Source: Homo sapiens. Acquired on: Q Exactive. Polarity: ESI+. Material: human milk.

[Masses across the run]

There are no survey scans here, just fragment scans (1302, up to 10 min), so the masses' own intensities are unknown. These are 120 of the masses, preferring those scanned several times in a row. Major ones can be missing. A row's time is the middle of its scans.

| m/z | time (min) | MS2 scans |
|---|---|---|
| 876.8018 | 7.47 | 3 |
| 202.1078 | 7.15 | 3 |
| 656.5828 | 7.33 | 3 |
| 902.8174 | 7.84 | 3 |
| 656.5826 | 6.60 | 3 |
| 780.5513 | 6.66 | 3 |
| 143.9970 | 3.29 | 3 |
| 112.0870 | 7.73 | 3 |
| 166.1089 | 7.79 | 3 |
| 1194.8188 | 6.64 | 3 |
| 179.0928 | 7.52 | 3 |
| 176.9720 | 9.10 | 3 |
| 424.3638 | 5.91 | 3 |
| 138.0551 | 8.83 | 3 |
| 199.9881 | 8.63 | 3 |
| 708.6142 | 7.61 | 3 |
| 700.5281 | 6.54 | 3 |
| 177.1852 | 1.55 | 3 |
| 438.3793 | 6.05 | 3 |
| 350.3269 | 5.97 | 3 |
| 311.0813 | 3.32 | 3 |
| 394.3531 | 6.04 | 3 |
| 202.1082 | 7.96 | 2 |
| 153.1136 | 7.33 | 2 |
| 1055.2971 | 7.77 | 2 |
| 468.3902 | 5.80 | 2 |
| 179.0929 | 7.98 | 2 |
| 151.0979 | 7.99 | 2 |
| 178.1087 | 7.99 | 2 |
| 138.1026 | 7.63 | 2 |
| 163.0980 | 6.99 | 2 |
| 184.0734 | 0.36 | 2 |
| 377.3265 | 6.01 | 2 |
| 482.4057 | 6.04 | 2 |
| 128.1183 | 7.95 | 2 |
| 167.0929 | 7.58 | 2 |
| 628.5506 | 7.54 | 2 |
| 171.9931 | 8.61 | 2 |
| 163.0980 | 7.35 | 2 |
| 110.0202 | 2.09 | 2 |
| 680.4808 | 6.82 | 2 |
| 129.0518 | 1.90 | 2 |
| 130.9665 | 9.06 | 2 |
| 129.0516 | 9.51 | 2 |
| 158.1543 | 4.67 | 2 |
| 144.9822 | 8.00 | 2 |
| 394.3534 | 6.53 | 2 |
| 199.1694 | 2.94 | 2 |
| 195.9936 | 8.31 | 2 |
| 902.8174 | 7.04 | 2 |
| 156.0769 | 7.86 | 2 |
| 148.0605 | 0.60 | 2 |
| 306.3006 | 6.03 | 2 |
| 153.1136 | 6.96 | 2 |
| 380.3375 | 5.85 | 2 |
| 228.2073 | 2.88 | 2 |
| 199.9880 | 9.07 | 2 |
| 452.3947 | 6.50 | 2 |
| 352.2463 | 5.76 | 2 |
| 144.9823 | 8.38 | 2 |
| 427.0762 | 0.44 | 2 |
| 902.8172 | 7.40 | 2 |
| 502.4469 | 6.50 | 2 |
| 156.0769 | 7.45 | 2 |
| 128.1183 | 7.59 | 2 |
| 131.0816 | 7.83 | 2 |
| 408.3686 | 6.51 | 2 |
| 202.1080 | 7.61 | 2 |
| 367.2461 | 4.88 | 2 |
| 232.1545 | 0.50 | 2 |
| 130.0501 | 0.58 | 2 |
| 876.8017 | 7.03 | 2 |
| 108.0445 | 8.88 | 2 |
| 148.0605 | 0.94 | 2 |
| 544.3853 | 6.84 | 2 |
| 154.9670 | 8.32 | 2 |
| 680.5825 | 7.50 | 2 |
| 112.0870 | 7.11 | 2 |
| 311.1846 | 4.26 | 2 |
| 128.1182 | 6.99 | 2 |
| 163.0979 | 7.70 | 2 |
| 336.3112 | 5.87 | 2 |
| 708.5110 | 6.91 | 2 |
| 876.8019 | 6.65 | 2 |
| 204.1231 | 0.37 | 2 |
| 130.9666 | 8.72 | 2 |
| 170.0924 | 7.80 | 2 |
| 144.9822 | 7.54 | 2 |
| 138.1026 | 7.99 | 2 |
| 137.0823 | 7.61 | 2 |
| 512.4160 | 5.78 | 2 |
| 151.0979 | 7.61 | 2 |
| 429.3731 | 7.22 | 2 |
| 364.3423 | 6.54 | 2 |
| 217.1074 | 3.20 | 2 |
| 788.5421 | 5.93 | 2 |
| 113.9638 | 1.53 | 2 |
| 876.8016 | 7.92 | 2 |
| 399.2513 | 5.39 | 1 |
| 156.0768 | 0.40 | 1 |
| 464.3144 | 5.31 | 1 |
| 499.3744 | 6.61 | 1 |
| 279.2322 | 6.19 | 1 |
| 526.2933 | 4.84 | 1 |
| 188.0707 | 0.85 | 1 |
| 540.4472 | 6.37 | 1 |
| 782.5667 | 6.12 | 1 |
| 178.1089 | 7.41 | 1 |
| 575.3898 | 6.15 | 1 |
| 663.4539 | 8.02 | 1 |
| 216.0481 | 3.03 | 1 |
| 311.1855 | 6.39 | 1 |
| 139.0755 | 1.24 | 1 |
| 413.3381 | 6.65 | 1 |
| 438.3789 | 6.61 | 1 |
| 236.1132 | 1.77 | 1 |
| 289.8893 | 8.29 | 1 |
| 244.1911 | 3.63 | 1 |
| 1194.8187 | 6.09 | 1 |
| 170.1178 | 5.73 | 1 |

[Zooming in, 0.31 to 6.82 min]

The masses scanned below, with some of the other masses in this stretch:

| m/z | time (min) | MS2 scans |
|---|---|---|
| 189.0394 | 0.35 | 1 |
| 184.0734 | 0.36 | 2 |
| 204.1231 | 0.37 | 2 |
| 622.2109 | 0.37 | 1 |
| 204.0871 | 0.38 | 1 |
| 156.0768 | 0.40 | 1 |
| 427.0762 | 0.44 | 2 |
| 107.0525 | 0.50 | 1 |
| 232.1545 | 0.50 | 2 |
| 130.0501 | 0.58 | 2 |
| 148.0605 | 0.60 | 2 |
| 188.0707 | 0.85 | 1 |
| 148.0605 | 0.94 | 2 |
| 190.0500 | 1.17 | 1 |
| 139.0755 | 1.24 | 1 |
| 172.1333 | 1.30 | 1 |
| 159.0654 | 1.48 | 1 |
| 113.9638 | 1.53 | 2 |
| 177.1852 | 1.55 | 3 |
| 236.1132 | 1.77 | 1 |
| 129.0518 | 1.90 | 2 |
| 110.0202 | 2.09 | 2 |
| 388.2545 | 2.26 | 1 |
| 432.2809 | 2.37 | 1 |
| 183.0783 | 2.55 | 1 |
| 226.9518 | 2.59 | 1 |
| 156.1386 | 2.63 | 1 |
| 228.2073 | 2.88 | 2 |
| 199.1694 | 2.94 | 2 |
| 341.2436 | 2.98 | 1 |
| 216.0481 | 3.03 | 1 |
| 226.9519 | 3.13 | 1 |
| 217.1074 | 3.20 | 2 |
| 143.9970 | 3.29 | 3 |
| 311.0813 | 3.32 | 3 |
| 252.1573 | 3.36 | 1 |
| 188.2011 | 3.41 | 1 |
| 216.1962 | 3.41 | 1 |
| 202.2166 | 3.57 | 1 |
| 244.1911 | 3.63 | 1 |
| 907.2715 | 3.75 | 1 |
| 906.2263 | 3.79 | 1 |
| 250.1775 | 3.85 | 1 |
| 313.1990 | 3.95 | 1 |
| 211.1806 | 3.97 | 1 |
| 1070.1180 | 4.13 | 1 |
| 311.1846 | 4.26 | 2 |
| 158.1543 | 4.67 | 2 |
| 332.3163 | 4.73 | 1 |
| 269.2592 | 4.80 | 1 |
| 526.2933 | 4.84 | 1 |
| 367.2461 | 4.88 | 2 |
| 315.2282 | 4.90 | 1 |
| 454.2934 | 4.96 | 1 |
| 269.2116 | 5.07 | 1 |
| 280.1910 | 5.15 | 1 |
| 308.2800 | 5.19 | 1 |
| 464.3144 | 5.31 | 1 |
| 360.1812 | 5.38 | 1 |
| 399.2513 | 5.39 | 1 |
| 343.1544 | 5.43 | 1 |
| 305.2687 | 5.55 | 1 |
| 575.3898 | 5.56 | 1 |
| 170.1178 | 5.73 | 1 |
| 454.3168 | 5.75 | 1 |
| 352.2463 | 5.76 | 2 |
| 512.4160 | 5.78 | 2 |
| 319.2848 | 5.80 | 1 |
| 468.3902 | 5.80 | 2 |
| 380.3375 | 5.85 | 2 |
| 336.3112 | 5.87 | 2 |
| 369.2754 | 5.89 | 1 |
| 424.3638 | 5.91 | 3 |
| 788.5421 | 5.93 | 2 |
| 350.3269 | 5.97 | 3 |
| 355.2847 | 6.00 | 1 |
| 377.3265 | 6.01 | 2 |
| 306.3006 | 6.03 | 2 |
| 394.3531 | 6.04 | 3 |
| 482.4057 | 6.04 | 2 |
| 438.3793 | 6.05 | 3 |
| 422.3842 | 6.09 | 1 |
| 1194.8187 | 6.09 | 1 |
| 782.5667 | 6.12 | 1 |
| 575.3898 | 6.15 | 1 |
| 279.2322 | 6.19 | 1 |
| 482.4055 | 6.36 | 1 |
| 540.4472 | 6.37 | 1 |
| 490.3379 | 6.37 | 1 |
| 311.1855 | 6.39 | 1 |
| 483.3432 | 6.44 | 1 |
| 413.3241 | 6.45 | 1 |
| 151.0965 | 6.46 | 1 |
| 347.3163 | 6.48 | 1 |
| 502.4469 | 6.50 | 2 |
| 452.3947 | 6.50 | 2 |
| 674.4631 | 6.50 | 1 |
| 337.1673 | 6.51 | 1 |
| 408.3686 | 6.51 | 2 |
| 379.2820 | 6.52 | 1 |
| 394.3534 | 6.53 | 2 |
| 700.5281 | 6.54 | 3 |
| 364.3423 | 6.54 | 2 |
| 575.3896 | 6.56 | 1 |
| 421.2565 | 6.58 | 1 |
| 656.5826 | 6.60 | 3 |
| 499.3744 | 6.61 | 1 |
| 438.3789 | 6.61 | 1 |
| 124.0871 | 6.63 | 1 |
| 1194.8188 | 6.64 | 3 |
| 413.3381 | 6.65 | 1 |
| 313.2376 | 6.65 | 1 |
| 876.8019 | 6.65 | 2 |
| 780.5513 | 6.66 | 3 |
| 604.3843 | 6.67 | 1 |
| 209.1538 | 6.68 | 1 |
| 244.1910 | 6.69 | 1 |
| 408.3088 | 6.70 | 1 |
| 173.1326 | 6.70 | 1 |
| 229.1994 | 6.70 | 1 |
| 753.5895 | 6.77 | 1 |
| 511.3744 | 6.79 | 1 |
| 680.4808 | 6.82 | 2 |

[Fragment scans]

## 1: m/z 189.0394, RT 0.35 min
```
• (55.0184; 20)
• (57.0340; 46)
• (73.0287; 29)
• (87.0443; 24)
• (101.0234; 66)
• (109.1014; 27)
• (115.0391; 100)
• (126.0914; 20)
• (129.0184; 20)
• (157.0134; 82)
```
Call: The ion is C7H9O6+.
Fragment ions:
157.0134 = C6H5O5+ (loss of CH4O)
129.0184 = C5H5O4+ (loss of C2H4O2)
115.0391 = C5H7O3+ (loss of C2H2O3)
101.0234 = C4H5O3+ (loss of C3H4O3)
87.0443 = C4H7O2+
73.0287 = C3H5O2+
57.0340 = C3H5O+
55.0184 = C3H3O+

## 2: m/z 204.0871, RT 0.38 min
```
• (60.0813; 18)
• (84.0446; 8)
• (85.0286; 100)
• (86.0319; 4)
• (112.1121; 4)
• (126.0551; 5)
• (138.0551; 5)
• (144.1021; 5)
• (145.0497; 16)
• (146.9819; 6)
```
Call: The ion is C8H14NO5+. This scan alone may not settle the call.
Fragment ions:
145.0497 = C6H9O4+ (loss of C2H5NO)
138.0551 = C7H8NO2+
126.0551 = C6H8NO2+ (loss of C2H6O3)
85.0286 = C4H5O2+
84.0446 = C4H6NO+
60.0813 = C3H10N+

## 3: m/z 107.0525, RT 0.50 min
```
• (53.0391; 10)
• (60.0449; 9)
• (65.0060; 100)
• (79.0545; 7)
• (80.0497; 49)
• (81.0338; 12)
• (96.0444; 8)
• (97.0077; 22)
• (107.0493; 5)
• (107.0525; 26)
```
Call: Likely formula C4H10OS ([M+H]+, ion C4H11OS+).
Fragment ions:
107.0525 = precursor
65.0060 = CH5OS+ (loss of C3H6)
53.0391 = C4H5+

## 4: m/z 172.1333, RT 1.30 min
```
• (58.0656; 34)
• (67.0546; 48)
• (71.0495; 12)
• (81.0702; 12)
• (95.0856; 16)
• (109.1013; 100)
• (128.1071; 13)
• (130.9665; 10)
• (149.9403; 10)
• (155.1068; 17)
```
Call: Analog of FA 9:2; mass difference +17.0265, +H3N. Ion formula C9H18NO2+. Treat the relationship as a lead only.
Fragment ions:
155.1068 = C9H15O2+ (loss of NH3)
128.1071 = C7H14NO+ (loss of C2H4O)
109.1013 = C8H13+ (loss of CH5NO2)
95.0856 = C7H11+ (loss of C2H7NO2)
81.0702 = C6H9+ (loss of C3H9NO2)
71.0495 = C4H7O+
67.0546 = C5H7+

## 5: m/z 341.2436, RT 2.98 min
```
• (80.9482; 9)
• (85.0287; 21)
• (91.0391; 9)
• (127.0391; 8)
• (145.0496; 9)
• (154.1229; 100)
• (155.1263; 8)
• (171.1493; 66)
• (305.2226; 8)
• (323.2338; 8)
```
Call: Likely formula C18H32N2O4 ([M+H]+, ion C18H33N2O4+).
Fragment ions:
323.2338 = C18H31N2O3+ (loss of H2O)
305.2226 = C18H29N2O2+ (loss of 2 H2O)
171.1493 = C9H19N2O+
154.1229 = C9H16NO+
145.0496 = C6H9O4+
127.0391 = C6H7O3+
91.0391 = C3H7O3+
85.0287 = C4H5O2+

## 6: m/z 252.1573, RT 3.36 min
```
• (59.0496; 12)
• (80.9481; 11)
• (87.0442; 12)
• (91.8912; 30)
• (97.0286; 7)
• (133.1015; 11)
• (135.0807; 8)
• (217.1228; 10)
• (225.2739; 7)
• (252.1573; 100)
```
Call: The ion is C12H23NNaO3+. Another ion of the same compound would help confirm this.

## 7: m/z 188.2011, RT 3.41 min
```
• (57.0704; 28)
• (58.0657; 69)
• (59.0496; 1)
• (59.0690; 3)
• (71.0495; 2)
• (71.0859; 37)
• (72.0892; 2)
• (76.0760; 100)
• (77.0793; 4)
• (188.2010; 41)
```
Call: Likely formula C11H25NO ([M+H]+, ion C11H26NO+).
Fragment ions:
188.2010 = precursor
76.0760 = C3H10NO+
71.0859 = C5H11+
58.0657 = C3H8N+
57.0704 = C4H9+

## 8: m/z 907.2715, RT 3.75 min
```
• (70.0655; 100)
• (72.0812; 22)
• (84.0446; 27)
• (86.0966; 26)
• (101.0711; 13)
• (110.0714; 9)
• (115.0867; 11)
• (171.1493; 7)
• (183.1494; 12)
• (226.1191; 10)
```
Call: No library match. Formula: undetermined. Small ions: 171.1493 C9H19N2O+, 115.0867 C5H11N2O+, 110.0714 C5H8N3+, 101.0711 C4H9N2O+, 86.0966 C5H12N+, 84.0446 C4H6NO+, 72.0812 C4H10N+, 70.0655 C4H8N+. Possible markers: 86.0966 (leucine or isoleucine immonium), 84.0446 (glutamate or glutamine fragment), 70.0655 (proline immonium).

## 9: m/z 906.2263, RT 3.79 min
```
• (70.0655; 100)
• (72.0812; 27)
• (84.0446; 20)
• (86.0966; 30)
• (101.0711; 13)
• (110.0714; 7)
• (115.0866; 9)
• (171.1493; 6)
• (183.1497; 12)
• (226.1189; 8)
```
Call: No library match. Formula: undetermined. Small ions: 171.1493 C9H19N2O+, 115.0866 C5H11N2O+, 110.0714 C5H8N3+, 101.0711 C4H9N2O+, 86.0966 C5H12N+, 84.0446 C4H6NO+, 72.0812 C4H10N+, 70.0655 C4H8N+. Possible markers: 86.0966 (leucine or isoleucine immonium), 84.0446 (glutamate or glutamine fragment), 70.0655 (proline immonium).

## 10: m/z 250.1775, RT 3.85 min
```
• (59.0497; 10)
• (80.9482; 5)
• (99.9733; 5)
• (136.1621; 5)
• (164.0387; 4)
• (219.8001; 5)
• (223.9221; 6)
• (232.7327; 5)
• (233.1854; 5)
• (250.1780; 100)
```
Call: Best ion formula, uncertain: C13H25NNaO2+. Another ion of the same compound would help confirm this.

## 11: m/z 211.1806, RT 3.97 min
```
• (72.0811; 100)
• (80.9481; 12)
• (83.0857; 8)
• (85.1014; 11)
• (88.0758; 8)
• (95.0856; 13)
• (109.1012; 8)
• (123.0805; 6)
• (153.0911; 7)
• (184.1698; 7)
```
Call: Likely formula C12H22N2O ([M+H]+, ion C12H23N2O+).
Fragment ions:
184.1698 = C11H22NO+ (loss of HCN)
123.0805 = C8H11O+ (loss of C4H12N2)
109.1012 = C8H13+
95.0856 = C7H11+
88.0758 = C4H10NO+
85.1014 = C6H13+
83.0857 = C6H11+
72.0811 = C4H10N+

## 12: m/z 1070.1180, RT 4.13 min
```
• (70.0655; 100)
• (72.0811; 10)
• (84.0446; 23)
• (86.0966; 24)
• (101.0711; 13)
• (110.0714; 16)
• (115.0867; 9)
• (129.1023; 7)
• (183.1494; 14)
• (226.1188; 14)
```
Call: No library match. Formula: undetermined. Small ions: 129.1023 C6H13N2O+, 115.0867 C5H11N2O+, 110.0714 C5H8N3+, 101.0711 C4H9N2O+, 86.0966 C5H12N+, 84.0446 C4H6NO+, 72.0811 C4H10N+, 70.0655 C4H8N+. Possible markers: 110.0714 (histidine immonium), 86.0966 (leucine or isoleucine immonium), 84.0446 (glutamate or glutamine fragment).

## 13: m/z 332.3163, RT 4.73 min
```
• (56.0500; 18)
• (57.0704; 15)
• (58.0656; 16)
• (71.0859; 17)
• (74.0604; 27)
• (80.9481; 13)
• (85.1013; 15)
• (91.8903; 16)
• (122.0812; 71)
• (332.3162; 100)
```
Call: The ion is C19H42NO3+. Likely class: Organonitrogen compounds.
Fragment ions:
332.3162 = precursor
122.0812 = C4H12NO3+
85.1013 = C6H13+
74.0604 = C3H8NO+
71.0859 = C5H11+
58.0656 = C3H8N+
57.0704 = C4H9+
56.0500 = C3H6N+
Structure candidates for C19H42NO3 [M]+, most likely first:
0.15 CCCCCCCCCCCCCCC[N+](O)(CCO)CCO (in silico)
0.85 not listed

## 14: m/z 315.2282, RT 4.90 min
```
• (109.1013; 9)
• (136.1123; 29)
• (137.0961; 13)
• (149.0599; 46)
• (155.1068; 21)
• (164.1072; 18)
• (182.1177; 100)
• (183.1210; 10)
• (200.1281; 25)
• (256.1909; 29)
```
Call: The ion is C16H31N2O4+.
Fragment ions:
256.1909 = C14H26NO3+ (loss of C2H5NO)
200.1281 = C10H18NO3+
182.1177 = C10H16NO2+
164.1072 = C10H14NO+
155.1068 = C9H15O2+
149.0599 = C9H9O2+
137.0961 = C9H13O+
136.1123 = C9H14N+
109.1013 = C8H13+

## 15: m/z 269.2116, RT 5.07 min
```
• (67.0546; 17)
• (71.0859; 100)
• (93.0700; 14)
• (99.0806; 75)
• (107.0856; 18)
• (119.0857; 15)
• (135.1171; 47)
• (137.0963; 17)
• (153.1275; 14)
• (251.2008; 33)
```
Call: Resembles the [M+H-H2O]+ spectrum of FA 18:1;O2 (m/z 297.2424); the precursor differs by -C2H4. Ion formula C16H29O3+. The formula is firmer than the structure.
Fragment ions:
251.2008 = C16H27O2+ (loss of H2O)
153.1275 = C10H17O+
137.0963 = C9H13O+
135.1171 = C10H15+
119.0857 = C9H11+
107.0856 = C8H11+
99.0806 = C6H11O+
93.0700 = C7H9+
71.0859 = C5H11+
67.0546 = C5H7+

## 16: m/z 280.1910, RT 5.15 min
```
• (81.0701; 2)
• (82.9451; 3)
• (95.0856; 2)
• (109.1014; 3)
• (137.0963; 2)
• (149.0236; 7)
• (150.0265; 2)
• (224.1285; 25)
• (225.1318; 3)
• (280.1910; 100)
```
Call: The ion is C16H26NO3+.
Fragment ions:
280.1910 = precursor
224.1285 = C12H18NO3+ (loss of C4H8)
149.0236 = C8H5O3+
137.0963 = C9H13O+
109.1014 = C8H13+
95.0856 = C7H11+
81.0701 = C6H9+

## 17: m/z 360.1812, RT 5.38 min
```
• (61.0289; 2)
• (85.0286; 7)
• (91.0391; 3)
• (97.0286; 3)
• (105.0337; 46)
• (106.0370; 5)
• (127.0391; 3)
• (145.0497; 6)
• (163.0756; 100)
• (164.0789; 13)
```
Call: Tentatively Di(propylene glycol) dibenzoate, CC(COCC(C)OC(=O)c1ccccc1)OC(=O)c1ccccc1 (C20H22O5, [M+NH4]+).
Fragment ions:
163.0756 = C10H11O2+
145.0497 = C6H9O4+
105.0337 = C7H5O+
85.0286 = C4H5O2+
Structure candidates for C20H22O5 [M+NH4]+, most likely first:
0.62 Di(propylene glycol) dibenzoate, CC(COCC(C)OC(=O)c1ccccc1)OC(=O)c1ccccc1
0.14 2-(2-benzoyloxypropoxy)propyl benzoate, CC(COC(=O)c1ccccc1)OCC(C)OC(=O)c1ccccc1
0.06 2-(1-benzoyloxypropan-2-yloxy)propyl benzoate, CC(COC(=O)c1ccccc1)OC(C)COC(=O)c1ccccc1
0.04 3-(3-benzoyloxypropoxy)propyl benzoate, O=C(OCCCOCCCOC(=O)c1ccccc1)c1ccccc1
0.14 not listed

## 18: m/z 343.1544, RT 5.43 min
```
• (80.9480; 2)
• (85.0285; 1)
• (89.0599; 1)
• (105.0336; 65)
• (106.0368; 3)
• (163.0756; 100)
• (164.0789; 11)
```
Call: Appears at about the same time as scan 17, and the two masses fit one molecule, C20H22O5, as [M+NH4]+ there and [M+H]+ here. The ion is then C20H23O5+.
Fragment ions:
163.0756 = C10H11O2+
105.0336 = C7H5O+

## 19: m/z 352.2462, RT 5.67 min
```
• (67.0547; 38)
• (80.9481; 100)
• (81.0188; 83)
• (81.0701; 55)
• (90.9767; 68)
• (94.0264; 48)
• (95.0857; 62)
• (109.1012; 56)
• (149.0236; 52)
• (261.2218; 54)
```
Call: Likely formula C18H35NO4 ([M+Na]+, ion C18H35NNaO4+). This scan alone may not settle the call.
Fragment ions:
261.2218 = C18H29O+
109.1012 = C8H13+
95.0857 = C7H11+
94.0264 = C3H5NNaO+
81.0701 = C6H9+
67.0547 = C5H7+
Structure candidates for C18H35NO4 [M+Na]+, most likely first:
0.11 CCCCCCCCC1OOC(CCCCCCCC(N)=O)O1 (in silico)
0.89 not listed

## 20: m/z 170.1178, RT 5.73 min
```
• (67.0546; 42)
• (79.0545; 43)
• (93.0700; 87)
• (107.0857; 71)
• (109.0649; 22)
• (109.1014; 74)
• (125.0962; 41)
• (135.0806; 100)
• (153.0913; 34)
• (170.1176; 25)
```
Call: Best ion formula, uncertain: C9H16NO2+.
Fragment ions:
170.1176 = precursor
153.0913 = C9H13O2+ (loss of NH3)
135.0806 = C9H11O+ (loss of H2O + NH3)
125.0962 = C8H13O+ (loss of CH3NO)
109.1014 = C8H13+ (loss of CH3NO2)
109.0649 = C7H9O+ (loss of C2H7NO)
107.0857 = C8H11+ (loss of CH5NO2)
93.0700 = C7H9+ (loss of C2H7NO2)
79.0545 = C6H7+ (loss of C3H9NO2)
67.0546 = C5H7+

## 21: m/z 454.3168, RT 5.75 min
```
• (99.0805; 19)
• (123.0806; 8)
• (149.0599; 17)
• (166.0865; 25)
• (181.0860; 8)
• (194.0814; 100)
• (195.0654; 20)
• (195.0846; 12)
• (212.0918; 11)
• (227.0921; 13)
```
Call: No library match. Ranked ion formulas (unconfirmed): C25H44NO6+, score 0.83. Assuming C25H44NO6+: fragment formulas: 227.0921 C11H15O5+, 212.0918 C10H14NO4+, 195.0654 C10H11O4+, 194.0814 C10H12NO3+, 181.0860 C10H13O3+, 166.0865 C9H12NO2+, 149.0599 C9H9O2+, 123.0806 C8H11O+, 99.0805 C6H11O+.

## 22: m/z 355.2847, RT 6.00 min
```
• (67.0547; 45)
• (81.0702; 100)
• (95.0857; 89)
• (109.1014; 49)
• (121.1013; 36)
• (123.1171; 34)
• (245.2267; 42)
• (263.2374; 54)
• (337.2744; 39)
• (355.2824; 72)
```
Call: Level 3: C21H38O4 | [M+H]+ | MG 18:2 or isomer.
Fragment ions:
355.2824 = precursor
337.2744 = C21H37O3+ (loss of H2O)
263.2374 = C18H31O+ (loss of C3H8O3)
245.2267 = C18H29+
123.1171 = C9H15+
121.1013 = C9H13+
109.1014 = C8H13+
95.0857 = C7H11+
81.0702 = C6H9+

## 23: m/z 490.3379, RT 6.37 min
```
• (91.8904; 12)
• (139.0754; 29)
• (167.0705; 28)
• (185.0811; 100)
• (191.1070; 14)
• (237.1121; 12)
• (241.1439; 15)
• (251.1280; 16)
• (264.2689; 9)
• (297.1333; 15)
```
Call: Likely formula C25H44O8 ([M+NH4]+, ion C25H48NO8+).
Fragment ions:
264.2689 = C18H34N+
251.1280 = C14H19O4+
241.1439 = C13H21O4+
237.1121 = C13H17O4+
191.1070 = C12H15O2+
185.0811 = C9H13O4+
167.0705 = C9H11O3+
139.0754 = C8H11O2+

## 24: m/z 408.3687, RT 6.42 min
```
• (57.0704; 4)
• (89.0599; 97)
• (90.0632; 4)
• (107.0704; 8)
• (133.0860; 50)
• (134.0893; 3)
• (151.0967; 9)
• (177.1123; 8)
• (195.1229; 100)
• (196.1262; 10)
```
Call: [M+NH4]+ of C22H46O5; a weak lead is 2-[2-[2-(2-tetradecoxyethoxy)ethoxy]ethoxy]ethanol, CCCCCCCCCCCCCCOCCOCCOCCOCCO or something close to it.
Fragment ions:
195.1229 = C8H19O5+
151.0967 = C6H15O4+
107.0704 = C4H11O3+

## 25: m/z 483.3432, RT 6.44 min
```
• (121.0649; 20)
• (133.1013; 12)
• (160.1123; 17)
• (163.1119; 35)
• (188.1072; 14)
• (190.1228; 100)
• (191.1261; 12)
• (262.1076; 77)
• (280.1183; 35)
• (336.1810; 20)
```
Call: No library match. Ranked ion formulas (unconfirmed): C26H47N2O6+, score 0.25. Small ions: 163.1119 C11H15O+, 160.1123 C11H14N+, 133.1013 C10H13+, 121.0649 C8H9O+.

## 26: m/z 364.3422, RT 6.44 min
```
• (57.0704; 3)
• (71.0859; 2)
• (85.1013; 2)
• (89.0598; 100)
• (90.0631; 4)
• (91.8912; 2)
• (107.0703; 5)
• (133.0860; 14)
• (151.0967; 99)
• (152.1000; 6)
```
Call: [M+NH4]+ of C20H42O4; a weak lead is 2-[2-(2-tetradecoxyethoxy)ethoxy]ethanol, CCCCCCCCCCCCCCOCCOCCOCCO or something close to it. Likely class: Organooxygen compounds.
Fragment ions:
151.0967 = C6H15O4+
107.0703 = C4H11O3+

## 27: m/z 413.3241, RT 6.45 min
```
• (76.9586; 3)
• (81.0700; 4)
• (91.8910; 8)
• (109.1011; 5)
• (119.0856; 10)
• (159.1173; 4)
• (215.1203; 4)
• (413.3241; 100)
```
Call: Elutes with scan 24, and together they fit one molecule, C22H46O5, as [M+NH4]+ there and [M+Na]+ here. [M+Na]+ of C22H46O5; a weak lead is 2-[2-[2-(2-tetradecoxyethoxy)ethoxy]ethoxy]ethanol, CCCCCCCCCCCCCCOCCOCCOCCOCCO or something close to it. Likely class: Organooxygen compounds. Another ion of the same compound would help confirm this.
Fragment ions:
413.3241 = precursor
159.1173 = C12H15+
119.0856 = C9H11+
109.1011 = C8H13+
81.0700 = C6H9+

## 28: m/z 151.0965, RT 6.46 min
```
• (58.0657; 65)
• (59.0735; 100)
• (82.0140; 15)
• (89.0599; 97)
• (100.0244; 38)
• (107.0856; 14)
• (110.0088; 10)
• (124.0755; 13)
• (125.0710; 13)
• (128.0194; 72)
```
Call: Best ion formula, uncertain: C6H15O4+. Much of the strong signal is not assigned to this ion.

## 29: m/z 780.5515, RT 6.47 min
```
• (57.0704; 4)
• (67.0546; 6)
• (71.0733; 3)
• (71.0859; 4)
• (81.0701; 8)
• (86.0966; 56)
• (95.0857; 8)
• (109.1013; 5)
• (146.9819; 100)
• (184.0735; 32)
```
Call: Best ion formula, uncertain: C44H79NO8P+. Much of the strong signal is not assigned to this ion.

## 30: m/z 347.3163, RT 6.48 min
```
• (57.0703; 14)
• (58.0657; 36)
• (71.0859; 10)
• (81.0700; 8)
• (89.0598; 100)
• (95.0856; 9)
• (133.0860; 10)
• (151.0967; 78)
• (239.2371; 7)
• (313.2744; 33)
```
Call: Elutes with scan 26, and together they fit one molecule, C20H42O4, as [M+NH4]+ there and [M+H]+ here. [M+H]+ of C20H42O4; a weak lead is 2-[2-(2-tetradecoxyethoxy)ethoxy]ethanol, CCCCCCCCCCCCCCOCCOCCOCCO or something close to it. Likely class: Organooxygen compounds.
Fragment ions:
313.2744 = C19H37O3+
151.0967 = C6H15O4+
95.0856 = C7H11+
81.0700 = C6H9+
71.0859 = C5H11+
57.0703 = C4H9+

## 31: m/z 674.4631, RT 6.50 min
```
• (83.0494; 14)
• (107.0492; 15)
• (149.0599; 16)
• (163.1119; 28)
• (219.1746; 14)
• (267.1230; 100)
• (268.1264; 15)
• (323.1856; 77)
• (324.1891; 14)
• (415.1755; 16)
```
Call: [M+NH4]+ of C39H60O8, probably CC(C)(C)c1cc(CCC(=O)OCC(CO)(CO)COC(=O)CCc2cc(C(C)(C)C)c(O)c(C(C)(C)C)c2)cc(C(C)(C)C)c1O. Likely class: Benzene and substituted derivatives.
Fragment ions:
323.1856 = C18H27O5+
267.1230 = C14H19O5+
219.1746 = C15H23O+ (piece *Cc1cc(C(C)(C)C)c(O)c(C(C)(C)C)c1)
163.1119 = C11H15O+
149.0599 = C9H9O2+
107.0492 = C7H7O+ hydroxybenzyl
83.0494 = C5H7O+
Structure candidates for C39H60O8 [M+NH4]+, most likely first:
0.75 CC(C)(C)c1cc(CCC(=O)OCC(CO)(CO)COC(=O)CCc2cc(C(C)(C)C)c(O)c(C(C)(C)C)c2)cc(C(C)(C)C)c1O
0.25 not listed

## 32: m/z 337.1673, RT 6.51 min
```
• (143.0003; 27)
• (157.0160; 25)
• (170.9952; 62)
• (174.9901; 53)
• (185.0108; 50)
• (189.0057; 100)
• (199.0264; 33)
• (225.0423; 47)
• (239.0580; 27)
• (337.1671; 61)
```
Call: Reads as metal adduct ion.

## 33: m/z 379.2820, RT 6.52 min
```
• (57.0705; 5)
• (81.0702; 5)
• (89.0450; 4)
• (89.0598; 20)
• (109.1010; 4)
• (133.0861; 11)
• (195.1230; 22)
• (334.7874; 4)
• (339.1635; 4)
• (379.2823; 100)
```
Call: Likely formula C21H40O4 ([M+Na]+, ion C21H40NaO4+).
Fragment ions:
379.2823 = precursor
109.1010 = C8H13+
81.0702 = C6H9+
57.0705 = C4H9+

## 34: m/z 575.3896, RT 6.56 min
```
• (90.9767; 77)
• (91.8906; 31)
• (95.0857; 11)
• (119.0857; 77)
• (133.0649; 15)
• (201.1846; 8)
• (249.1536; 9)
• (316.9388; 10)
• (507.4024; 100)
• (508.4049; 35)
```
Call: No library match. Formula: undetermined. Small ions: 119.0857 C9H11+, 95.0857 C7H11+.

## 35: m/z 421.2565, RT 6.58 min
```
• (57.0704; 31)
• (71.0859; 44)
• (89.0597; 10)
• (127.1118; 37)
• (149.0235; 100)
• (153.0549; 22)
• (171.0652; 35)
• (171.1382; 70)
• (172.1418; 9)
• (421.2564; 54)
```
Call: The ion is C22H38NaO6+. Likely class: Carboxylic acids and derivatives. Another ion of the same compound would help confirm this.
Fragment ions:
421.2564 = precursor
171.1382 = C10H19O2+
171.0652 = C8H11O4+
153.0549 = C8H9O3+
149.0235 = C8H5O3+
127.1118 = C8H15O+
71.0859 = C5H11+
57.0704 = C4H9+

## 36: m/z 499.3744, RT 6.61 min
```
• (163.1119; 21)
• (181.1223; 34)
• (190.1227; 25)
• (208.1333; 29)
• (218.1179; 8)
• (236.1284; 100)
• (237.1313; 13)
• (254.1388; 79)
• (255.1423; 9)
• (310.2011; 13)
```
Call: Best ion formula, uncertain: C27H51N2O6+.
Fragment ions:
310.2011 = C17H28NO4+
254.1388 = C13H20NO4+
236.1284 = C13H18NO3+
218.1179 = C13H16NO2+
208.1333 = C12H18NO2+
190.1227 = C12H16NO+
181.1223 = C11H17O2+
163.1119 = C11H15O+

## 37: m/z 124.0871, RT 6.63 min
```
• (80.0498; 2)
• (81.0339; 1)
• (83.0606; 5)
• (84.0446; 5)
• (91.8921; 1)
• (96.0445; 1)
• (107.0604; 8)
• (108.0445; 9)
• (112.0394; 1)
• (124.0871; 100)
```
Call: The ion is C6H10N3+.

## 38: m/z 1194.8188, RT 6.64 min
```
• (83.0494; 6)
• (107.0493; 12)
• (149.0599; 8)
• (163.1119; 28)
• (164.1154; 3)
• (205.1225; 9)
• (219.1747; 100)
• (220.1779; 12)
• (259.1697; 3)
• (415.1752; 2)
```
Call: [M+NH4]+ of C73H108O12, probably Antioxidant 1010, CC(C)(C)c1cc(CCC(=O)OCC(COC(=O)CCc2cc(C(C)(C)C)c(O)c(C(C)(C)C)c2)(COC(=O)CCc2cc(C(C)(C)C)c(O)c(C(C)(C)C)c2)COC(=O)CCc2cc(C(C)(C)C)c(O)c(C(C)(C)C)c2)cc(C(C)(C)C)c1O.
Fragment ions:
219.1747 = C15H23O+ (piece *Cc1cc(C(C)(C)C)c(O)c(C(C)(C)C)c1)
205.1225 = C13H17O2+
163.1119 = C11H15O+
149.0599 = C9H9O2+
107.0493 = C7H7O+ hydroxybenzyl
83.0494 = C5H7O+
Structure candidates for C73H108O12 [M+NH4]+, most likely first:
0.73 Antioxidant 1010, CC(C)(C)c1cc(CCC(=O)OCC(COC(=O)CCc2cc(C(C)(C)C)c(O)c(C(C)(C)C)c2)(COC(=O)CCc2cc(C(C)(C)C)c(O)c(C(C)(C)C)c2)COC(=O)CCc2cc(C(C)(C)C)c(O)c(C(C)(C)C)c2)cc(C(C)(C)C)c1O
0.27 not listed

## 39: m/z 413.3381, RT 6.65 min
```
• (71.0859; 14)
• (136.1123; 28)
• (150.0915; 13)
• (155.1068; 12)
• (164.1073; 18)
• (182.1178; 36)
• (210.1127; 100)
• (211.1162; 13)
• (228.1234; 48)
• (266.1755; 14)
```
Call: Best ion formula, uncertain: C23H45N2O4+.
Fragment ions:
228.1234 = C11H18NO4+
210.1127 = C11H16NO3+
182.1178 = C10H16NO2+
164.1073 = C10H14NO+
155.1068 = C9H15O2+
150.0915 = C9H12NO+
136.1123 = C9H14N+
71.0859 = C5H11+

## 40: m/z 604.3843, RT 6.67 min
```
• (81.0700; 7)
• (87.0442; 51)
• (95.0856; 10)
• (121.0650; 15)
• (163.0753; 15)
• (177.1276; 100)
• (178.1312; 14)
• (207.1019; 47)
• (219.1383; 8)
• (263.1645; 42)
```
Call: [M+NH4]+ of C34H50O8, probably Cc1cc(CCC(=O)OCCOCCOCCOC(=O)CCc2cc(C)c(O)c(C(C)(C)C)c2)cc(C(C)(C)C)c1O.
Fragment ions:
263.1645 = C16H23O3+ (piece *CCOC(=O)CCc1cc(C)c(O)c(C(C)(C)C)c1)
219.1383 = C14H19O2+ (piece *C(=O)CCc1cc(C)c(O)c(C(C)(C)C)c1)
207.1019 = C12H15O3+
177.1276 = C12H17O+ (piece *Cc1cc(C)c(O)c(C(C)(C)C)c1)
163.0753 = C10H11O2+
121.0650 = C8H9O+
95.0856 = C7H11+
87.0442 = C4H7O2+
81.0700 = C6H9+
Structure candidates for C34H50O8 [M+NH4]+, most likely first:
0.84 Cc1cc(CCC(=O)OCCOCCOCCOC(=O)CCc2cc(C)c(O)c(C(C)(C)C)c2)cc(C(C)(C)C)c1O
0.16 not listed

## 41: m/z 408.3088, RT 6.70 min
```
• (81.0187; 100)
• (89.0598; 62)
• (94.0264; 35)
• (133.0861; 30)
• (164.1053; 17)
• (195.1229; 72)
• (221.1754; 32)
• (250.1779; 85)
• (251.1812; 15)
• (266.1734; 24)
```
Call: Best ion formula, uncertain: C22H43NNaO4+.
Fragment ions:
266.1734 = C13H25NNaO3+
250.1779 = C13H25NNaO2+
221.1754 = C11H25O4+
164.1053 = C8H15NNaO+
94.0264 = C3H5NNaO+

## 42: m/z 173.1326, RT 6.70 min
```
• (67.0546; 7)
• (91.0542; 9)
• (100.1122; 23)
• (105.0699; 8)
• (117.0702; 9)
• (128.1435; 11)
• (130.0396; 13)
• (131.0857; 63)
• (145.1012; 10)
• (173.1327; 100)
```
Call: The ion is C13H17+.
Fragment ions:
173.1327 = precursor
145.1012 = C11H13+ (loss of C2H4)
131.0857 = C10H11+ (loss of C3H6)
117.0702 = C9H9+ (loss of C4H8)
105.0699 = C8H9+ (loss of C5H8)
91.0542 = C7H7+ (loss of C6H10)
67.0546 = C5H7+

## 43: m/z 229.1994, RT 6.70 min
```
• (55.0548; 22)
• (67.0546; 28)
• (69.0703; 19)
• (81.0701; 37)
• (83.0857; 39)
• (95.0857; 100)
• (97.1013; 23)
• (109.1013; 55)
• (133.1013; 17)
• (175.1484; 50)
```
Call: The ion is C13H26NO2+. Likely class: Fatty Acyls. The selected precursor is its M+1 isotope peak.

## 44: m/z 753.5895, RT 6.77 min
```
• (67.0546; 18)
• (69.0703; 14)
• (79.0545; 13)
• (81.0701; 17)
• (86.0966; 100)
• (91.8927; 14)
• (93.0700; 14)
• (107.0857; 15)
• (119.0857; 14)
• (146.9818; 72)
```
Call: Tentatively the lipid SM 36:1;O2 (C41H83N2O6P, [M+Na]+).
Fragment ions:
146.9818 = C2H5NaO4P+
119.0857 = C9H11+
107.0857 = C8H11+
93.0700 = C7H9+
86.0966 = C5H12N+
81.0701 = C6H9+
79.0545 = C6H7+
69.0703 = C5H9+
67.0546 = C5H7+

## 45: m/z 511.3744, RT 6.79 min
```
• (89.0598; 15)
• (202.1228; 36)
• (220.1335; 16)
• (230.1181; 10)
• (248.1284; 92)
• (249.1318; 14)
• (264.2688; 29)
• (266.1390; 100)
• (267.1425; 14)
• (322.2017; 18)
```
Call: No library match. Ranked ion formulas (unconfirmed): C28H51N2O6+, score 0.47. Small ions: 89.0598 C4H9O2+.

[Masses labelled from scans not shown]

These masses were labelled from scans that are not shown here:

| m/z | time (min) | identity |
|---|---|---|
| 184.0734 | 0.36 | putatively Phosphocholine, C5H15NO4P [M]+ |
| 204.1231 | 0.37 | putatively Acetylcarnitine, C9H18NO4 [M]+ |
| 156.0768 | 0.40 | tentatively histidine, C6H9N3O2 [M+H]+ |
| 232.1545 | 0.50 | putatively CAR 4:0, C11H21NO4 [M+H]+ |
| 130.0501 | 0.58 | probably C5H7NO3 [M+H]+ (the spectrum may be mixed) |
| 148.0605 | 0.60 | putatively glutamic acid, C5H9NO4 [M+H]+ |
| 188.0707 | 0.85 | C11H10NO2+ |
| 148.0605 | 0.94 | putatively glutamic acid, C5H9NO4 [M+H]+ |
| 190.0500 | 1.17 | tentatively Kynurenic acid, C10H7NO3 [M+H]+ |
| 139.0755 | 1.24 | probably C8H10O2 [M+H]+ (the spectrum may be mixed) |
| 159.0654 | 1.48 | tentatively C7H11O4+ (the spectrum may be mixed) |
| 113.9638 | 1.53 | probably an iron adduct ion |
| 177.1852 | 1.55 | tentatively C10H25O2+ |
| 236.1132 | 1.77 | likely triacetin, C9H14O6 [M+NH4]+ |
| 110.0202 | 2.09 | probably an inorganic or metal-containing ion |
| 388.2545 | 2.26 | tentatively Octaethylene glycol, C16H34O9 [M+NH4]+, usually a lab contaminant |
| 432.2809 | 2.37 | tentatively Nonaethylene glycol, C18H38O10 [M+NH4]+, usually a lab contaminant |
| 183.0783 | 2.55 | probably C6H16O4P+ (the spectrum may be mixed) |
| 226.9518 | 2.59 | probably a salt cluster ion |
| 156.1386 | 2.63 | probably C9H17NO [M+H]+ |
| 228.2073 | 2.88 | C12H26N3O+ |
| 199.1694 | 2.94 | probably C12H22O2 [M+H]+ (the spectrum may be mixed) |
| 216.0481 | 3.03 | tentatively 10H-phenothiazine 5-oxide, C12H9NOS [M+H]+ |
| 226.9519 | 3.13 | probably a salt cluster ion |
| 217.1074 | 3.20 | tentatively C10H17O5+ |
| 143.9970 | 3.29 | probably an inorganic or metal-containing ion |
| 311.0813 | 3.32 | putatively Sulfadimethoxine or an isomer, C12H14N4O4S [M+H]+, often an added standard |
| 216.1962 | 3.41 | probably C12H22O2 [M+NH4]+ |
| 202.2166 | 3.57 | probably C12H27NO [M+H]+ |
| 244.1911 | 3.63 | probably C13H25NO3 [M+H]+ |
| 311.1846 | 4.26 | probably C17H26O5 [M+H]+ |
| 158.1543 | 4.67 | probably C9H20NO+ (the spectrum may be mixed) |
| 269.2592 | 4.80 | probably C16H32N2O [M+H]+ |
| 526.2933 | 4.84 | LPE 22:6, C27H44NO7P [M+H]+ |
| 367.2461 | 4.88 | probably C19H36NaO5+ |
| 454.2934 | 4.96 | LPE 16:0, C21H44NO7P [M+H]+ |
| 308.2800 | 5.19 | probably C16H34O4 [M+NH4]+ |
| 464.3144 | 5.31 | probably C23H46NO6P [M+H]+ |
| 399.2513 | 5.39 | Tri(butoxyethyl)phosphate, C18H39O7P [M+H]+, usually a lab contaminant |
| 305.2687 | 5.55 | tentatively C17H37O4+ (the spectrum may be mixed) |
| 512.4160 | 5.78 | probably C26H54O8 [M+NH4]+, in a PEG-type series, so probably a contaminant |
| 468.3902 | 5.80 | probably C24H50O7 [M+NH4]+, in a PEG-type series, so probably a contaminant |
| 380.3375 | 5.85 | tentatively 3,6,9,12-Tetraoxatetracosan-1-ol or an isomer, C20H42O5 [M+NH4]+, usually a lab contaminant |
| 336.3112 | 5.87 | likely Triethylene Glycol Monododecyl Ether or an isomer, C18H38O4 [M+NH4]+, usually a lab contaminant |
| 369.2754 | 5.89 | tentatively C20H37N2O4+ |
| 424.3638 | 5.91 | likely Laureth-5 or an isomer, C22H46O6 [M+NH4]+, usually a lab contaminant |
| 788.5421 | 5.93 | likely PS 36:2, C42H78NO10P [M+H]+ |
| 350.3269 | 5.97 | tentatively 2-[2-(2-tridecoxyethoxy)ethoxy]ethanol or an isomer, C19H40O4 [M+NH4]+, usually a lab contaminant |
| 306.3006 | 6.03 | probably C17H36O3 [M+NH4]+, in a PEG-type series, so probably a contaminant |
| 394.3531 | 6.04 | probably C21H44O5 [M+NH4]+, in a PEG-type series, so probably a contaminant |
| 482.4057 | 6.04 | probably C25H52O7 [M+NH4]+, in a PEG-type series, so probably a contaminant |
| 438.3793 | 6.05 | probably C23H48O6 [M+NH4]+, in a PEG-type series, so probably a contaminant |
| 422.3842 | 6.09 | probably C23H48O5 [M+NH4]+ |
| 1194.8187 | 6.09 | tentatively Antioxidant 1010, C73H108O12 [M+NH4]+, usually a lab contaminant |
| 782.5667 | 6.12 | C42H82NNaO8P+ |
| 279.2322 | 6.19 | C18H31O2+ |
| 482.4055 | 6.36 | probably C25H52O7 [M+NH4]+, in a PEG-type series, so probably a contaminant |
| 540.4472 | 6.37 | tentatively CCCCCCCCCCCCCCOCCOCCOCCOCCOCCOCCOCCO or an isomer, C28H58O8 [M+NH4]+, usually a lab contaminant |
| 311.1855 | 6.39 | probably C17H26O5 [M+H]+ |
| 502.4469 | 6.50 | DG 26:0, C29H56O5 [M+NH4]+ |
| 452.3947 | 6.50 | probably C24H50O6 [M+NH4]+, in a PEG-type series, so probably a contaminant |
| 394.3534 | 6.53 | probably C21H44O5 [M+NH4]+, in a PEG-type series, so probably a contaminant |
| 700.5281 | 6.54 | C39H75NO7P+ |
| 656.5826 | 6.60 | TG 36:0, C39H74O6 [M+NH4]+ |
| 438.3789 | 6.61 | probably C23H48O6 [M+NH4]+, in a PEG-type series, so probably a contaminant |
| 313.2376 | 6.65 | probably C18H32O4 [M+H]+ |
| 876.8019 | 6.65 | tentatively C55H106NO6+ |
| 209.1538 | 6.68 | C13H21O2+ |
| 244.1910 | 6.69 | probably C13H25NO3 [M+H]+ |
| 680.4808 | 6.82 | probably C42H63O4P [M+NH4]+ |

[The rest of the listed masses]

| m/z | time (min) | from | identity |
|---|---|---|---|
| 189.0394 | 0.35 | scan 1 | C7H9O6+ |
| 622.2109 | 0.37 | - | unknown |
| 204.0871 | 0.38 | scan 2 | probably C8H14NO5+ |
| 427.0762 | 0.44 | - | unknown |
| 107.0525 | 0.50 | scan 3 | probably C4H10OS [M+H]+ |
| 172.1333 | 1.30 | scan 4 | C9H18NO2+ |
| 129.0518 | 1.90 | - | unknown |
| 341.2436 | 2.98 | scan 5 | probably C18H32N2O4 [M+H]+ |
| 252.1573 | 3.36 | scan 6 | probably C12H23NNaO3+ |
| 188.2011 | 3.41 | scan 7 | probably C11H25NO [M+H]+ |
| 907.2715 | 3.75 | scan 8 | unknown |
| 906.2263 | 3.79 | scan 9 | unknown |
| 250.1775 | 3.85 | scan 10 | tentatively C13H25NNaO2+ |
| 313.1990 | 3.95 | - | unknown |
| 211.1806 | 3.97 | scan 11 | probably C12H22N2O [M+H]+ |
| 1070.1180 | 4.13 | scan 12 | unknown |
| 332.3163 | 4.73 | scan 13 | C19H42NO3+ |
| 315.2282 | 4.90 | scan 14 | C16H31N2O4+ |
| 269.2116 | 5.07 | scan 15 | C16H29O3+ |
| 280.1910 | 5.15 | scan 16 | C16H26NO3+ |
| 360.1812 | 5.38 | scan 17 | tentatively Di(propylene glycol) dibenzoate, C20H22O5 [M+NH4]+, usually a lab contaminant |
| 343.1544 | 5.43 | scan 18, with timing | probably [M+H]+ of the molecule that gives 360.1812 (tentatively Di(propylene glycol) dibenzoate), usually a lab contaminant |
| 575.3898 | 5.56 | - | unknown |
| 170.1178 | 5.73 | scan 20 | tentatively C9H16NO2+ |
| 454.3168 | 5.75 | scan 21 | unknown |
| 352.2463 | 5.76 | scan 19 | probably C18H35NO4 [M+Na]+ |
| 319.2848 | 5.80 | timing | probably [M+H]+ of the molecule that gives 336.3112 (likely Triethylene Glycol Monododecyl Ether or an isomer), usually a lab contaminant |
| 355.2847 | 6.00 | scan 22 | tentatively MG 18:2 or an isomer, C21H38O4 [M+H]+ |
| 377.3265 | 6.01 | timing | probably [M+H]+ of the molecule that gives 394.3531 (C21H44O5), in a PEG-type series, so probably a contaminant |
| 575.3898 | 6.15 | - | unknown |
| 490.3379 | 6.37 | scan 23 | probably C25H44O8 [M+NH4]+ |
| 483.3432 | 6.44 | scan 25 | unknown |
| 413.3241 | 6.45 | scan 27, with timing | probably [M+Na]+ of the molecule that gives 408.3686 (C22H46O5), usually a lab contaminant |
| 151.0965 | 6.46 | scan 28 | tentatively C6H15O4+ (the spectrum may be mixed) |
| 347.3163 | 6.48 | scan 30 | tentatively 2-[2-(2-tetradecoxyethoxy)ethoxy]ethanol or an isomer, C20H42O4 [M+H]+, usually a lab contaminant |
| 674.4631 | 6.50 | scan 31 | likely CC(C)(C)c1cc(CCC(=O)OCC(CO)(CO)COC(=O)CCc2cc(C(C)(C)C)c(O)c(C(C)(C)C)c2)cc(C(C)(C)C)c1O, C39H60O8 [M+NH4]+, usually a lab contaminant |
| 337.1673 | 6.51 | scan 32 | probably a metal adduct ion |
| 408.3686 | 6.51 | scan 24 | tentatively 2-[2-[2-(2-tetradecoxyethoxy)ethoxy]ethoxy]ethanol or an isomer, C22H46O5 [M+NH4]+, usually a lab contaminant |
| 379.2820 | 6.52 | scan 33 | probably C21H40O4 [M+Na]+ |
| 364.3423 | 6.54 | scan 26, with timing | probably [M+NH4]+ of the molecule that gives 347.3163 (tentatively 2-[2-(2-tetradecoxyethoxy)ethoxy]ethanol or an isomer), usually a lab contaminant |
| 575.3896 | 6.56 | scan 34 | unknown |
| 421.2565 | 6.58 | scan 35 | probably C22H38NaO6+ |
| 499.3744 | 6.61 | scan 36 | tentatively C27H51N2O6+ |
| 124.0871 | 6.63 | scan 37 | probably C6H10N3+ |
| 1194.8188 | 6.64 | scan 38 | likely Antioxidant 1010, C73H108O12 [M+NH4]+, usually a lab contaminant |
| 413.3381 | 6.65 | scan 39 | tentatively C23H45N2O4+ |
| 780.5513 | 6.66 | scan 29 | tentatively C44H79NO8P+ (the spectrum may be mixed) |
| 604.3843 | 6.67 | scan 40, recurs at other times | likely Cc1cc(CCC(=O)OCCOCCOCCOC(=O)CCc2cc(C)c(O)c(C(C)(C)C)c2)cc(C(C)(C)C)c1O, C34H50O8 [M+NH4]+, usually a lab contaminant (perhaps background, or a peak's tail) |
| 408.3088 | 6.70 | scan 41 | tentatively C22H43NNaO4+ |
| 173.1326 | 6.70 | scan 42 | C13H17+ |
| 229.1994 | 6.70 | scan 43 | perhaps an isotope peak of C13H26NO2+ |
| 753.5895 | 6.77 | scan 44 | tentatively SM 36:1;O2, C41H83N2O6P [M+Na]+ |
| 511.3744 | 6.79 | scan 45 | unknown |

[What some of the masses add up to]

- At 5.38 min, 2 masses probably come from one molecule, tentatively Di(propylene glycol) dibenzoate (C20H22O5), usually a lab contaminant: 360.1812 [M+NH4]+ and 343.1544 [M+H]+.
- At 5.87 min, 2 masses probably come from one molecule, likely Triethylene Glycol Monododecyl Ether or an isomer (C18H38O4), usually a lab contaminant: 336.3112 [M+NH4]+ and 319.2848 [M+H]+.
- At 6.04 min, 2 masses probably come from one molecule, C21H44O5, in a PEG-type series, so probably a contaminant: 394.3531 [M+NH4]+ and 377.3265 [M+H]+.
- At 6.48 min, 2 masses probably come from one molecule, tentatively 2-[2-(2-tetradecoxyethoxy)ethoxy]ethanol or an isomer (C20H42O4), usually a lab contaminant: 347.3163 [M+H]+ and 364.3423 [M+NH4]+.
- At 6.51 min, 2 masses probably come from one molecule, tentatively 2-[2-[2-(2-tetradecoxyethoxy)ethoxy]ethoxy]ethanol or an isomer (C22H46O5), usually a lab contaminant: 408.3686 [M+NH4]+ and 413.3241 [M+Na]+.